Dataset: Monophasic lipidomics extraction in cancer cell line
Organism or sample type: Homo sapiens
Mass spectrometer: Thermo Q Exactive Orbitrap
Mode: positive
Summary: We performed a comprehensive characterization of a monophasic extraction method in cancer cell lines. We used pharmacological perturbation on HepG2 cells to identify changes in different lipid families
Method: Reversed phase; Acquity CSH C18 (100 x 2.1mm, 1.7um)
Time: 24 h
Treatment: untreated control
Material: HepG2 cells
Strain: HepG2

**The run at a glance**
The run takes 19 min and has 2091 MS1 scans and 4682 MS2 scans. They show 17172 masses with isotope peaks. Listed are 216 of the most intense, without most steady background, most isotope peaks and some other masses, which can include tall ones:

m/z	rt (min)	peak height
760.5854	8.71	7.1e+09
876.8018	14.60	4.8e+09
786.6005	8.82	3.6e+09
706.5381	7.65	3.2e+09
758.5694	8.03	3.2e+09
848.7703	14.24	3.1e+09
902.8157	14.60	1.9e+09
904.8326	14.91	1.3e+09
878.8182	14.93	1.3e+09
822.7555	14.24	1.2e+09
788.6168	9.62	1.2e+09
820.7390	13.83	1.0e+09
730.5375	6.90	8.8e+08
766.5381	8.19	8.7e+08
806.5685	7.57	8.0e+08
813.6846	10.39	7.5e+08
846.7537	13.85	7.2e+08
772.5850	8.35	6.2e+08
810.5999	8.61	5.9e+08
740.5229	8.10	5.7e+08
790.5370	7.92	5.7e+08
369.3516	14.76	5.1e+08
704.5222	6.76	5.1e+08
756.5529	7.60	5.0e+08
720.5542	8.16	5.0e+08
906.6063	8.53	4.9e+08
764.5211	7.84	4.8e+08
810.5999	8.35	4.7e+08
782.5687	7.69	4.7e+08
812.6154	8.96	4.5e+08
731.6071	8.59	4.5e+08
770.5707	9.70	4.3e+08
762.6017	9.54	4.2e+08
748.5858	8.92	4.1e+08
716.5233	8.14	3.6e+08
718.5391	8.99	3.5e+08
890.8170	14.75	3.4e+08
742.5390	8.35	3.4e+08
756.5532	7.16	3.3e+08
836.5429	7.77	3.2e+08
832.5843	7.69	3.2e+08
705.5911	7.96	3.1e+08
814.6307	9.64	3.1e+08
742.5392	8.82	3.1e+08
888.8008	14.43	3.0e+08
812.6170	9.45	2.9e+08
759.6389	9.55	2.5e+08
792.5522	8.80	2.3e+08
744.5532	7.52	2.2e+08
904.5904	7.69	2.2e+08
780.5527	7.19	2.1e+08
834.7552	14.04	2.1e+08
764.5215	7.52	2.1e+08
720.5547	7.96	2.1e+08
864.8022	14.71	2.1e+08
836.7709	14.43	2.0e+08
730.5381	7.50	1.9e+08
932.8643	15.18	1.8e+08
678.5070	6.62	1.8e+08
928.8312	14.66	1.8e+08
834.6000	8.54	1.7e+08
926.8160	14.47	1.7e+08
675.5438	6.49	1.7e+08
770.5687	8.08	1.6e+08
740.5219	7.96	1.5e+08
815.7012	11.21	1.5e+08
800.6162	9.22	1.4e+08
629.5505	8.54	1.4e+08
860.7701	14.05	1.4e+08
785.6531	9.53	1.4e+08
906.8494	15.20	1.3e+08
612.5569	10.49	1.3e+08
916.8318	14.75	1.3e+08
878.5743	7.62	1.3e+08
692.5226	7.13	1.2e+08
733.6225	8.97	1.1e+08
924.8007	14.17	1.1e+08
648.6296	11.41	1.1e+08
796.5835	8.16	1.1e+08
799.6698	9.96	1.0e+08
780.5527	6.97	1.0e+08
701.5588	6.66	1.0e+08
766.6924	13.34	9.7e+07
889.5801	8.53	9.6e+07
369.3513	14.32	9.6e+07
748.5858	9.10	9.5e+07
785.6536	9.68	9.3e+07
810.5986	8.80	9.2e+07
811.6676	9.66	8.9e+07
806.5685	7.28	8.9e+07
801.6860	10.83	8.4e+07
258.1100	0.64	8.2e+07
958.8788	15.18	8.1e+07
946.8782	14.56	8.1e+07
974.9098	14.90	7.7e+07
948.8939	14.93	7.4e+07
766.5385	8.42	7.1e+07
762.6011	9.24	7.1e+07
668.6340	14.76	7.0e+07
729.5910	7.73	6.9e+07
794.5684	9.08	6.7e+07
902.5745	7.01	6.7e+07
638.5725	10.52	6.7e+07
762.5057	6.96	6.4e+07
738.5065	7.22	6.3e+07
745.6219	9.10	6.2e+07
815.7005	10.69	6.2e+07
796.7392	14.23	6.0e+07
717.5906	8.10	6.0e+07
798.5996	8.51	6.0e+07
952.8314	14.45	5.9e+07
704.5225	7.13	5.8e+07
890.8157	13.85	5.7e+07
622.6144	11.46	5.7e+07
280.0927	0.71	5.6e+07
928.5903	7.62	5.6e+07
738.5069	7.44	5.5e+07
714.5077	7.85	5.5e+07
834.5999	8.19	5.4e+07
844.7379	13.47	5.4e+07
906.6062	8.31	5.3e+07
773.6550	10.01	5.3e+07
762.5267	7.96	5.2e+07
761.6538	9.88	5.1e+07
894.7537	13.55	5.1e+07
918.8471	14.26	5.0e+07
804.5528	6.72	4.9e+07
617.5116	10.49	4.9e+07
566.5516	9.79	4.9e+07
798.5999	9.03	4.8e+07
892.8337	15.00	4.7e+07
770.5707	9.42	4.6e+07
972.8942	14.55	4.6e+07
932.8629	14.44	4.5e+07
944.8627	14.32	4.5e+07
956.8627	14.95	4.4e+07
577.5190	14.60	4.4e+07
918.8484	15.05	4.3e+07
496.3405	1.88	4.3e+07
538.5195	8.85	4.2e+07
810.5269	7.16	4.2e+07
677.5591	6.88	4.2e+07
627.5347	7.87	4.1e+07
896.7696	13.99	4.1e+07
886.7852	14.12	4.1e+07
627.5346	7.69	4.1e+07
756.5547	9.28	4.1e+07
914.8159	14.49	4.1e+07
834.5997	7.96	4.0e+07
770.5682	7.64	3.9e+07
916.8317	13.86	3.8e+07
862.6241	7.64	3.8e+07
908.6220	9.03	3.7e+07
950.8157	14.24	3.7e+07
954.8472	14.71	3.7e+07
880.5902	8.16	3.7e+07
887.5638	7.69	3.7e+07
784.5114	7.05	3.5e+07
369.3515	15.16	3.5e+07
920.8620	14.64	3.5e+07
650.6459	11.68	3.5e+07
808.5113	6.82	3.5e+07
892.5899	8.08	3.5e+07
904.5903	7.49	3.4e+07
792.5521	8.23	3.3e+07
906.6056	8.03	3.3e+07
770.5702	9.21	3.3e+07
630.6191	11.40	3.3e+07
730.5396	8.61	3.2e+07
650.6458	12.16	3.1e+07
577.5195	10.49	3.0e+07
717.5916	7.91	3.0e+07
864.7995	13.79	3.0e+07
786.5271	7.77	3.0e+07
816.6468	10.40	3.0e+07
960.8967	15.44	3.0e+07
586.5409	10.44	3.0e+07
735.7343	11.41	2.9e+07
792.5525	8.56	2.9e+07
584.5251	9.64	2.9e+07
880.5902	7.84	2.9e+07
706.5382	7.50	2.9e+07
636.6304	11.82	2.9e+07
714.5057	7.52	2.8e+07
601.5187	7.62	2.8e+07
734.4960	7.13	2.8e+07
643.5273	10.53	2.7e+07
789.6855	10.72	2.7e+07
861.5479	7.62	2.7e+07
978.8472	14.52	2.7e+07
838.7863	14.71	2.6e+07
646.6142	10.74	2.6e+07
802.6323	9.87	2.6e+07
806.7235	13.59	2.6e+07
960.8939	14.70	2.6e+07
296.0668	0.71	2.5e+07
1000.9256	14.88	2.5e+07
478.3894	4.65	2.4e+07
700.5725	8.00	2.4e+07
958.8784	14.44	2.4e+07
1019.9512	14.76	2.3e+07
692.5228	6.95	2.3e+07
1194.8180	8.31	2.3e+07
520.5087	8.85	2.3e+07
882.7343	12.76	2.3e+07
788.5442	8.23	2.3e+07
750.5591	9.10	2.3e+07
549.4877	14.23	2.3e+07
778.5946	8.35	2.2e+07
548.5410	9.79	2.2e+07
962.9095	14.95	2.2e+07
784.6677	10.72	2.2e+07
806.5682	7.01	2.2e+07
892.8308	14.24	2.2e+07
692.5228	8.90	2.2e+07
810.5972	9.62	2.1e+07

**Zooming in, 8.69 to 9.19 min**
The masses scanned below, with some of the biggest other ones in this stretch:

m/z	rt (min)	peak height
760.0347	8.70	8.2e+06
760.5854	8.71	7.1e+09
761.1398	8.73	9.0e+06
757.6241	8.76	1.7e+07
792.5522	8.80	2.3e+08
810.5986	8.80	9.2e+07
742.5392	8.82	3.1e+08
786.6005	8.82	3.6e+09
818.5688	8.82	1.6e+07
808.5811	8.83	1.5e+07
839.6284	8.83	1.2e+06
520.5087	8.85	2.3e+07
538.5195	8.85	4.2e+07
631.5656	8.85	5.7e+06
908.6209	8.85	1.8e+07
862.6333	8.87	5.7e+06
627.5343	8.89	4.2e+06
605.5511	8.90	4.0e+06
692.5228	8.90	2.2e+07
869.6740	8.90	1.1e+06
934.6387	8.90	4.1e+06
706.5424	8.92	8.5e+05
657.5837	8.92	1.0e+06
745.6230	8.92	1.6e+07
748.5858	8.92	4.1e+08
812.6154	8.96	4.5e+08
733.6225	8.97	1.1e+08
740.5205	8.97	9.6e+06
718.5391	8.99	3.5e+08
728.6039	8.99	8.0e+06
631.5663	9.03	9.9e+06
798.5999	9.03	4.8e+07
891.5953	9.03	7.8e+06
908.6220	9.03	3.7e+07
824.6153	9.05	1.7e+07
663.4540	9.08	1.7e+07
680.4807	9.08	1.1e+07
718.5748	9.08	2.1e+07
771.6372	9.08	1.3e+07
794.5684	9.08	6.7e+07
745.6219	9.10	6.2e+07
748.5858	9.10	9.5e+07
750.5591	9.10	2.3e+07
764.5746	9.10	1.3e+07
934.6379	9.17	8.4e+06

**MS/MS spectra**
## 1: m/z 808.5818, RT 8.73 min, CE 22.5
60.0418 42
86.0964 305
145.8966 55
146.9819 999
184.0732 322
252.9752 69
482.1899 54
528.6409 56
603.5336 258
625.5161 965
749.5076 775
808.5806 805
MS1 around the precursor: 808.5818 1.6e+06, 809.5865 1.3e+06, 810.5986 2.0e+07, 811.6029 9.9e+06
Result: C44H84NNaO8P+; most likely C44H84NO8P as [M+Na]+. No structure assigned. Likely class: Glycerophospholipids.
Fragment ions: m/z 808.5806 precursor; m/z 749.5076 C41H75NaO8P+ (C3H9N lost); m/z 146.9819 C2H5NaO4P+; m/z 86.0964 C5H12N+

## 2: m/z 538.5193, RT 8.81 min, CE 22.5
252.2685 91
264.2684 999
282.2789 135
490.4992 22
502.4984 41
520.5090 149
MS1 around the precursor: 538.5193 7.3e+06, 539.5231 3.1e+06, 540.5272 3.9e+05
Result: ceramide; Cer 18:1;O2/16:0; C34H67NO3; [M+H]+.
Fragment ions: m/z 520.5090 C34H66NO2+ (H2O lost); m/z 502.4984 C34H64NO+ (2 H2O lost); m/z 282.2789 C18H36NO+; m/z 264.2684 C18H34N+; m/z 252.2685 C17H34N+

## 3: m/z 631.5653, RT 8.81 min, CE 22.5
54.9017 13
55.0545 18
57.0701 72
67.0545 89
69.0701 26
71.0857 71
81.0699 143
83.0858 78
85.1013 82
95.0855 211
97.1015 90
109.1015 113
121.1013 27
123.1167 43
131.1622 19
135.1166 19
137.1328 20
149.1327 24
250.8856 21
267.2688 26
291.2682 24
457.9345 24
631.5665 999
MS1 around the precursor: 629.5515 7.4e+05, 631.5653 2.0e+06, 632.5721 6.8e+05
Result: C41H75O4+; most likely C41H76O5 as [M+H-H2O]+. No structure assigned. Likely class: Glycerolipids.
Fragment ions: m/z 631.5665 precursor; m/z 291.2682 C20H35O+; m/z 267.2688 C18H35O+; m/z 149.1327 C11H17+; m/z 137.1328 C10H17+; m/z 135.1166 C10H15+; m/z 123.1167 C9H15+; m/z 121.1013 C9H13+; m/z 109.1015 C8H13+; m/z 97.1015 C7H13+; m/z 95.0855 C7H11+; m/z 85.1013 C6H13+; m/z 83.0858 C6H11+; m/z 81.0699 C6H9+; m/z 71.0857 C5H11+; m/z 69.0701 C5H9+; m/z 67.0545 C5H7+; m/z 57.0701 C4H9+; m/z 55.0545 C4H7+

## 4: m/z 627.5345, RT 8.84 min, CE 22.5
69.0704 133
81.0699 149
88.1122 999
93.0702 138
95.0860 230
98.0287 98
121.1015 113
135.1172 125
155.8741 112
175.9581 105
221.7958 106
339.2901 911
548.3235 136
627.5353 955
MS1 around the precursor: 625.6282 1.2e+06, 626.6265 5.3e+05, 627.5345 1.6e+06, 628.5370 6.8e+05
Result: Tentative composition C39H72NaO4+. This ion alone may not settle the call.
Fragment ions: m/z 627.5353 precursor; m/z 339.2901 C21H39O3+; m/z 135.1172 C10H15+; m/z 121.1015 C9H13+; m/z 95.0860 C7H11+; m/z 93.0702 C7H9+; m/z 81.0699 C6H9+; m/z 69.0704 C5H9+

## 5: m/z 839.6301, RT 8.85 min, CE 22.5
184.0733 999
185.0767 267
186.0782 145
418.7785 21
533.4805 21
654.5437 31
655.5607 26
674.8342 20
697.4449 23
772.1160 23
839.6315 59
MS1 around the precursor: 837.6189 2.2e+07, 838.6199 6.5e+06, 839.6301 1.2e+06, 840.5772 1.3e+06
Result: Tentative composition C47H88N2O8P+. This ion alone may not settle the call.
Fragment ions: m/z 839.6315 precursor; m/z 184.0733 C5H15NO4P+

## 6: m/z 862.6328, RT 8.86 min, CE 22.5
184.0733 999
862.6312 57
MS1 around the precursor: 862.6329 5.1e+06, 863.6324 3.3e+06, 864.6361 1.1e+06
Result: C50H89NO8P+; most likely C50H88NO8P as [M+H]+. No structure assigned.
Fragment ions: m/z 862.6312 precursor; m/z 184.0733 C5H15NO4P+

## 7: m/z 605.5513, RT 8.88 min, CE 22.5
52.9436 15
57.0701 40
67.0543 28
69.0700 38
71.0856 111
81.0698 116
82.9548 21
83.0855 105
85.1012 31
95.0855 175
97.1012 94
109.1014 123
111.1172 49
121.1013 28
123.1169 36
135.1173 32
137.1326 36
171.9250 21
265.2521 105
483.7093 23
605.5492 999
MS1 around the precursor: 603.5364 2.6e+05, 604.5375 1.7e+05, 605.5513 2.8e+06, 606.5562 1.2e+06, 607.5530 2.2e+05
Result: Ion formula C39H73O4+; adduct and structure open. Likely class: Glycerolipids.
Fragment ions: m/z 605.5492 precursor; m/z 265.2521 C18H33O+; m/z 137.1326 C10H17+; m/z 135.1173 C10H15+; m/z 123.1169 C9H15+; m/z 121.1013 C9H13+; m/z 111.1172 C8H15+; m/z 109.1014 C8H13+; m/z 97.1012 C7H13+; m/z 95.0855 C7H11+; m/z 85.1012 C6H13+; m/z 83.0855 C6H11+; m/z 81.0698 C6H9+; m/z 71.0856 C5H11+; m/z 69.0700 C5H9+; m/z 67.0543 C5H7+; m/z 57.0701 C4H9+

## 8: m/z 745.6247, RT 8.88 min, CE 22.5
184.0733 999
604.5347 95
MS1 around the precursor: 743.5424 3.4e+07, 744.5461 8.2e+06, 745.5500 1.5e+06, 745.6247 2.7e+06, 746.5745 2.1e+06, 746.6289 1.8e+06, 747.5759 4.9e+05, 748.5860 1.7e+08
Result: C42H86N2O6P+; most likely C42H85N2O6P as [M+H]+. No structure assigned.
Fragment ions: m/z 184.0733 C5H15NO4P+

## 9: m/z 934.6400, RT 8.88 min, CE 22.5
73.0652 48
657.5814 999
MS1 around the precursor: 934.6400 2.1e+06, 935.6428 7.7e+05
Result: Lipid: PI 40:3 (C49H89O13P, [M+NH4]+).
Fragment ions: m/z 657.5814 C43H77O4+; m/z 73.0652 C4H9O+

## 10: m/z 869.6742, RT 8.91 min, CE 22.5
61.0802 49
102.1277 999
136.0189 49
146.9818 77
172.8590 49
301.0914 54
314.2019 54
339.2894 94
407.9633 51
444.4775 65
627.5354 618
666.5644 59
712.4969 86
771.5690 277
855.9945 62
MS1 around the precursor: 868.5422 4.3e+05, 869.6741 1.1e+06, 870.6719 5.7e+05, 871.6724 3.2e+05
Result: Tentative composition C47H95N2NaO8P+. This ion alone may not settle the call.
Fragment ions: m/z 146.9818 C2H5NaO4P+; m/z 102.1277 C6H16N+

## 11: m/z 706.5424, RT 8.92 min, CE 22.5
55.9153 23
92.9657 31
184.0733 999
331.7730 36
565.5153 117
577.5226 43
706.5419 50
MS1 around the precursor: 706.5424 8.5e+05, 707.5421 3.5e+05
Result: PC 30:0, C38H76NO8P, [M+H]+; phosphatidylcholine by its class-specific fragments.
Fragment ions: m/z 706.5419 precursor; m/z 184.0733 C5H15NO4P+

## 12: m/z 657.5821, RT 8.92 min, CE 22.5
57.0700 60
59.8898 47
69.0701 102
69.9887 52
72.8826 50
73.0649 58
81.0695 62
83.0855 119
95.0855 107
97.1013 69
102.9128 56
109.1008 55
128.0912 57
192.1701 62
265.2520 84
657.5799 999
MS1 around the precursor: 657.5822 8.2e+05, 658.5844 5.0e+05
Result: Comes out with scan 9, which has this ion among its fragments, so it may be a piece broken off in the ion source. Without that clue: C43H77O4+; most likely C43H80O6 as [M+H-2H2O]+. No structure assigned.
Fragment ions: m/z 657.5799 precursor; m/z 265.2520 C18H33O+; m/z 109.1008 C8H13+; m/z 97.1013 C7H13+; m/z 95.0855 C7H11+; m/z 83.0855 C6H11+; m/z 81.0695 C6H9+; m/z 73.0649 C4H9O+; m/z 69.0701 C5H9+; m/z 57.0700 C4H9+

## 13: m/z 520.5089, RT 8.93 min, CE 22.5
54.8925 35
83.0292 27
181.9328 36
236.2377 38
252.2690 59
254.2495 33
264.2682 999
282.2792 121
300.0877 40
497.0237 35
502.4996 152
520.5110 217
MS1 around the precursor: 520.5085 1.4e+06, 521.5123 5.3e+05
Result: Elutes with scan 2, and the two masses fit one molecule, C34H67NO3, as [M+H]+ there and [M+H-H2O]+ here. Fragments are those of a ceramide. Mass fits Cer 18:1;O2/16:0, C34H67NO3, as [M+H-H2O]+.
Fragment ions: m/z 520.5110 precursor; m/z 502.4996 C34H64NO+ (H2O lost); m/z 282.2792 C18H36NO+; m/z 264.2682 C18H34N+; m/z 252.2690 C17H34N+

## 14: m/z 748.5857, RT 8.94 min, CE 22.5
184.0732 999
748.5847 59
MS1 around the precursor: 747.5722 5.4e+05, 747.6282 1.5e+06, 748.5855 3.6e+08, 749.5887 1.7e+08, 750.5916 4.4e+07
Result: C41H83NO8P+; most likely C41H82NO8P as [M+H]+. No structure assigned. Likely class: Glycerophospholipids.
Fragment ions: m/z 748.5847 precursor; m/z 184.0732 C5H15NO4P+

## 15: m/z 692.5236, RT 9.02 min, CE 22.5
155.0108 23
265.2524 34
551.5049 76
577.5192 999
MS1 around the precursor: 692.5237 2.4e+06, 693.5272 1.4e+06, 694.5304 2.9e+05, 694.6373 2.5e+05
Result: Ion formula C37H75NO8P+; adduct and structure open. Likely class: Glycerophospholipids.
Fragment ions: m/z 551.5049 C35H67O4+ (C2H8NO4P lost)

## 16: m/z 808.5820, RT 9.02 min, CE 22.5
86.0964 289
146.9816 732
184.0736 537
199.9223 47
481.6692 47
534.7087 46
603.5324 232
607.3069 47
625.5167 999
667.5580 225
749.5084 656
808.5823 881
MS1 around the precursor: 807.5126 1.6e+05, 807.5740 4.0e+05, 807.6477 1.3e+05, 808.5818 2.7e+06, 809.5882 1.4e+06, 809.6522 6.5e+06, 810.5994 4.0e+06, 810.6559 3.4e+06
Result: Tentative composition C44H84NNaO8P+. Likely class: Glycerophospholipids.
Fragment ions: m/z 808.5823 precursor; m/z 749.5084 C41H75NaO8P+ (C3H9N lost); m/z 146.9816 C2H5NaO4P+; m/z 86.0964 C5H12N+

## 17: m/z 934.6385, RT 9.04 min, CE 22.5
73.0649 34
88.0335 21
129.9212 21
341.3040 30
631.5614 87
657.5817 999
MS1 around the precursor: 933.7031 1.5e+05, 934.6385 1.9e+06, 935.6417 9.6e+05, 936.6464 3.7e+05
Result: phosphatidylinositol; PI 40:3; C49H89O13P; [M+NH4]+.
Fragment ions: m/z 657.5817 C43H77O4+

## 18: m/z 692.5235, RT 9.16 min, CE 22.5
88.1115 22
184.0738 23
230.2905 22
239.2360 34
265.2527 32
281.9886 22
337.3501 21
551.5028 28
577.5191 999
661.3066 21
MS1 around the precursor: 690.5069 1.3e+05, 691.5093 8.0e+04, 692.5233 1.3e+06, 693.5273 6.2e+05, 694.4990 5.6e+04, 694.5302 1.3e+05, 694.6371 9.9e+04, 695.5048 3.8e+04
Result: Ion formula C37H75NO8P+; adduct and structure open. Likely class: Glycerophospholipids.

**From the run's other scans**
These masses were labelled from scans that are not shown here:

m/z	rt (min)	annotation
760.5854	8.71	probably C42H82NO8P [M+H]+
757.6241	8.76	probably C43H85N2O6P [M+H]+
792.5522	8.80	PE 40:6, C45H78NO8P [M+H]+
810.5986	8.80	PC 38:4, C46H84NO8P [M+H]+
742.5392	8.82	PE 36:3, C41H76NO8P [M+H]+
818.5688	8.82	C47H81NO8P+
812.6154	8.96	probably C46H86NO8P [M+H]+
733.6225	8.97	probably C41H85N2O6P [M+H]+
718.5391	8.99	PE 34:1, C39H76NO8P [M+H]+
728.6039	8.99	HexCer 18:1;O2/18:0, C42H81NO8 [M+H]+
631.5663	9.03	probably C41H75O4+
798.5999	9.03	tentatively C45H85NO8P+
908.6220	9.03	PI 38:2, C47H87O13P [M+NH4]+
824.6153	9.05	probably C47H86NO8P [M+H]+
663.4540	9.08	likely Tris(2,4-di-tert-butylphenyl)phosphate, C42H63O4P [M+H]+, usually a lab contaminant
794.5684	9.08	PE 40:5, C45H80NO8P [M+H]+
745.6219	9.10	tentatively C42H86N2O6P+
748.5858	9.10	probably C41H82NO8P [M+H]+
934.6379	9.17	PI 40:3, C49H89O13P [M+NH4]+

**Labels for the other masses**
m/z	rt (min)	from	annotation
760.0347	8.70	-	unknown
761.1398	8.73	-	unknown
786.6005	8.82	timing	probably [M+H]+ of the molecule that gives 808.5811 (C44H84NO8P)
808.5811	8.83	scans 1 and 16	probably C44H84NO8P [M+Na]+
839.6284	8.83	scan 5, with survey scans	probably an isotope peak of 836.6152, and not the ion that its scan alone suggests
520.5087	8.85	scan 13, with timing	probably [M+H-H2O]+ of the molecule that gives 538.5195 (Cer 18:1;O2/16:0)
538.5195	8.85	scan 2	Cer 18:1;O2/16:0, C34H67NO3 [M+H]+
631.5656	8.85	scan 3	probably C41H76O5 [M+H-H2O]+
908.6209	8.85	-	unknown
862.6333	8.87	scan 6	probably C50H88NO8P [M+H]+
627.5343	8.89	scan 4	tentatively C39H72NaO4+
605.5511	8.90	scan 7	C39H73O4+
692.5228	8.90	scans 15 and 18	C37H75NO8P+
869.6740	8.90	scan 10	tentatively C47H95N2NaO8P+
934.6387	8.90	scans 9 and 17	PI 40:3, C49H89O13P [M+NH4]+
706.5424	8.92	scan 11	PC 30:0, C38H76NO8P [M+H]+
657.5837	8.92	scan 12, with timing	C43H77O4+, probably an in-source fragment of the molecule that gives 934.6387 (PI 40:3)
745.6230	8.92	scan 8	probably C42H85N2O6P [M+H]+
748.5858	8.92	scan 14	probably C41H82NO8P [M+H]+
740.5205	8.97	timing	probably [M+Na]+ of the molecule that gives 718.5391 (PE 34:1)
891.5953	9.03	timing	probably [M+H]+ of the molecule that gives 908.6220 (PI 38:2)
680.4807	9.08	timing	probably [M+NH4]+ of the molecule that gives 663.4540 (likely Tris(2,4-di-tert-butylphenyl)phosphate), usually a lab contaminant
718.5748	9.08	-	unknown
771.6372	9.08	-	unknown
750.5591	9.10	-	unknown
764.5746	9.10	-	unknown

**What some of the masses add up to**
- At 8.83 min, 2 masses probably come from one molecule, C44H84NO8P: 808.5811 [M+Na]+ and 786.6005 [M+H]+.
- At 8.85 min, 2 masses probably come from one molecule, Cer 18:1;O2/16:0 (C34H67NO3): 538.5195 [M+H]+ and 520.5087 [M+H-H2O]+.
- At 8.90 min, 2 masses probably come from one molecule, PI 40:3 (C49H89O13P): 934.6387 [M+NH4]+ and 657.5837 fragment.
- At 8.99 min, 2 masses probably come from one molecule, PE 34:1 (C39H76NO8P): 718.5391 [M+H]+ and 740.5205 [M+Na]+.
- At 9.03 min, 2 masses probably come from one molecule, PI 38:2 (C47H87O13P): 908.6220 [M+NH4]+ and 891.5953 [M+H]+.
- At 9.08 min, 2 masses probably come from one molecule, likely Tris(2,4-di-tert-butylphenyl)phosphate (C42H63O4P), usually a lab contaminant: 663.4540 [M+H]+ and 680.4807 [M+NH4]+.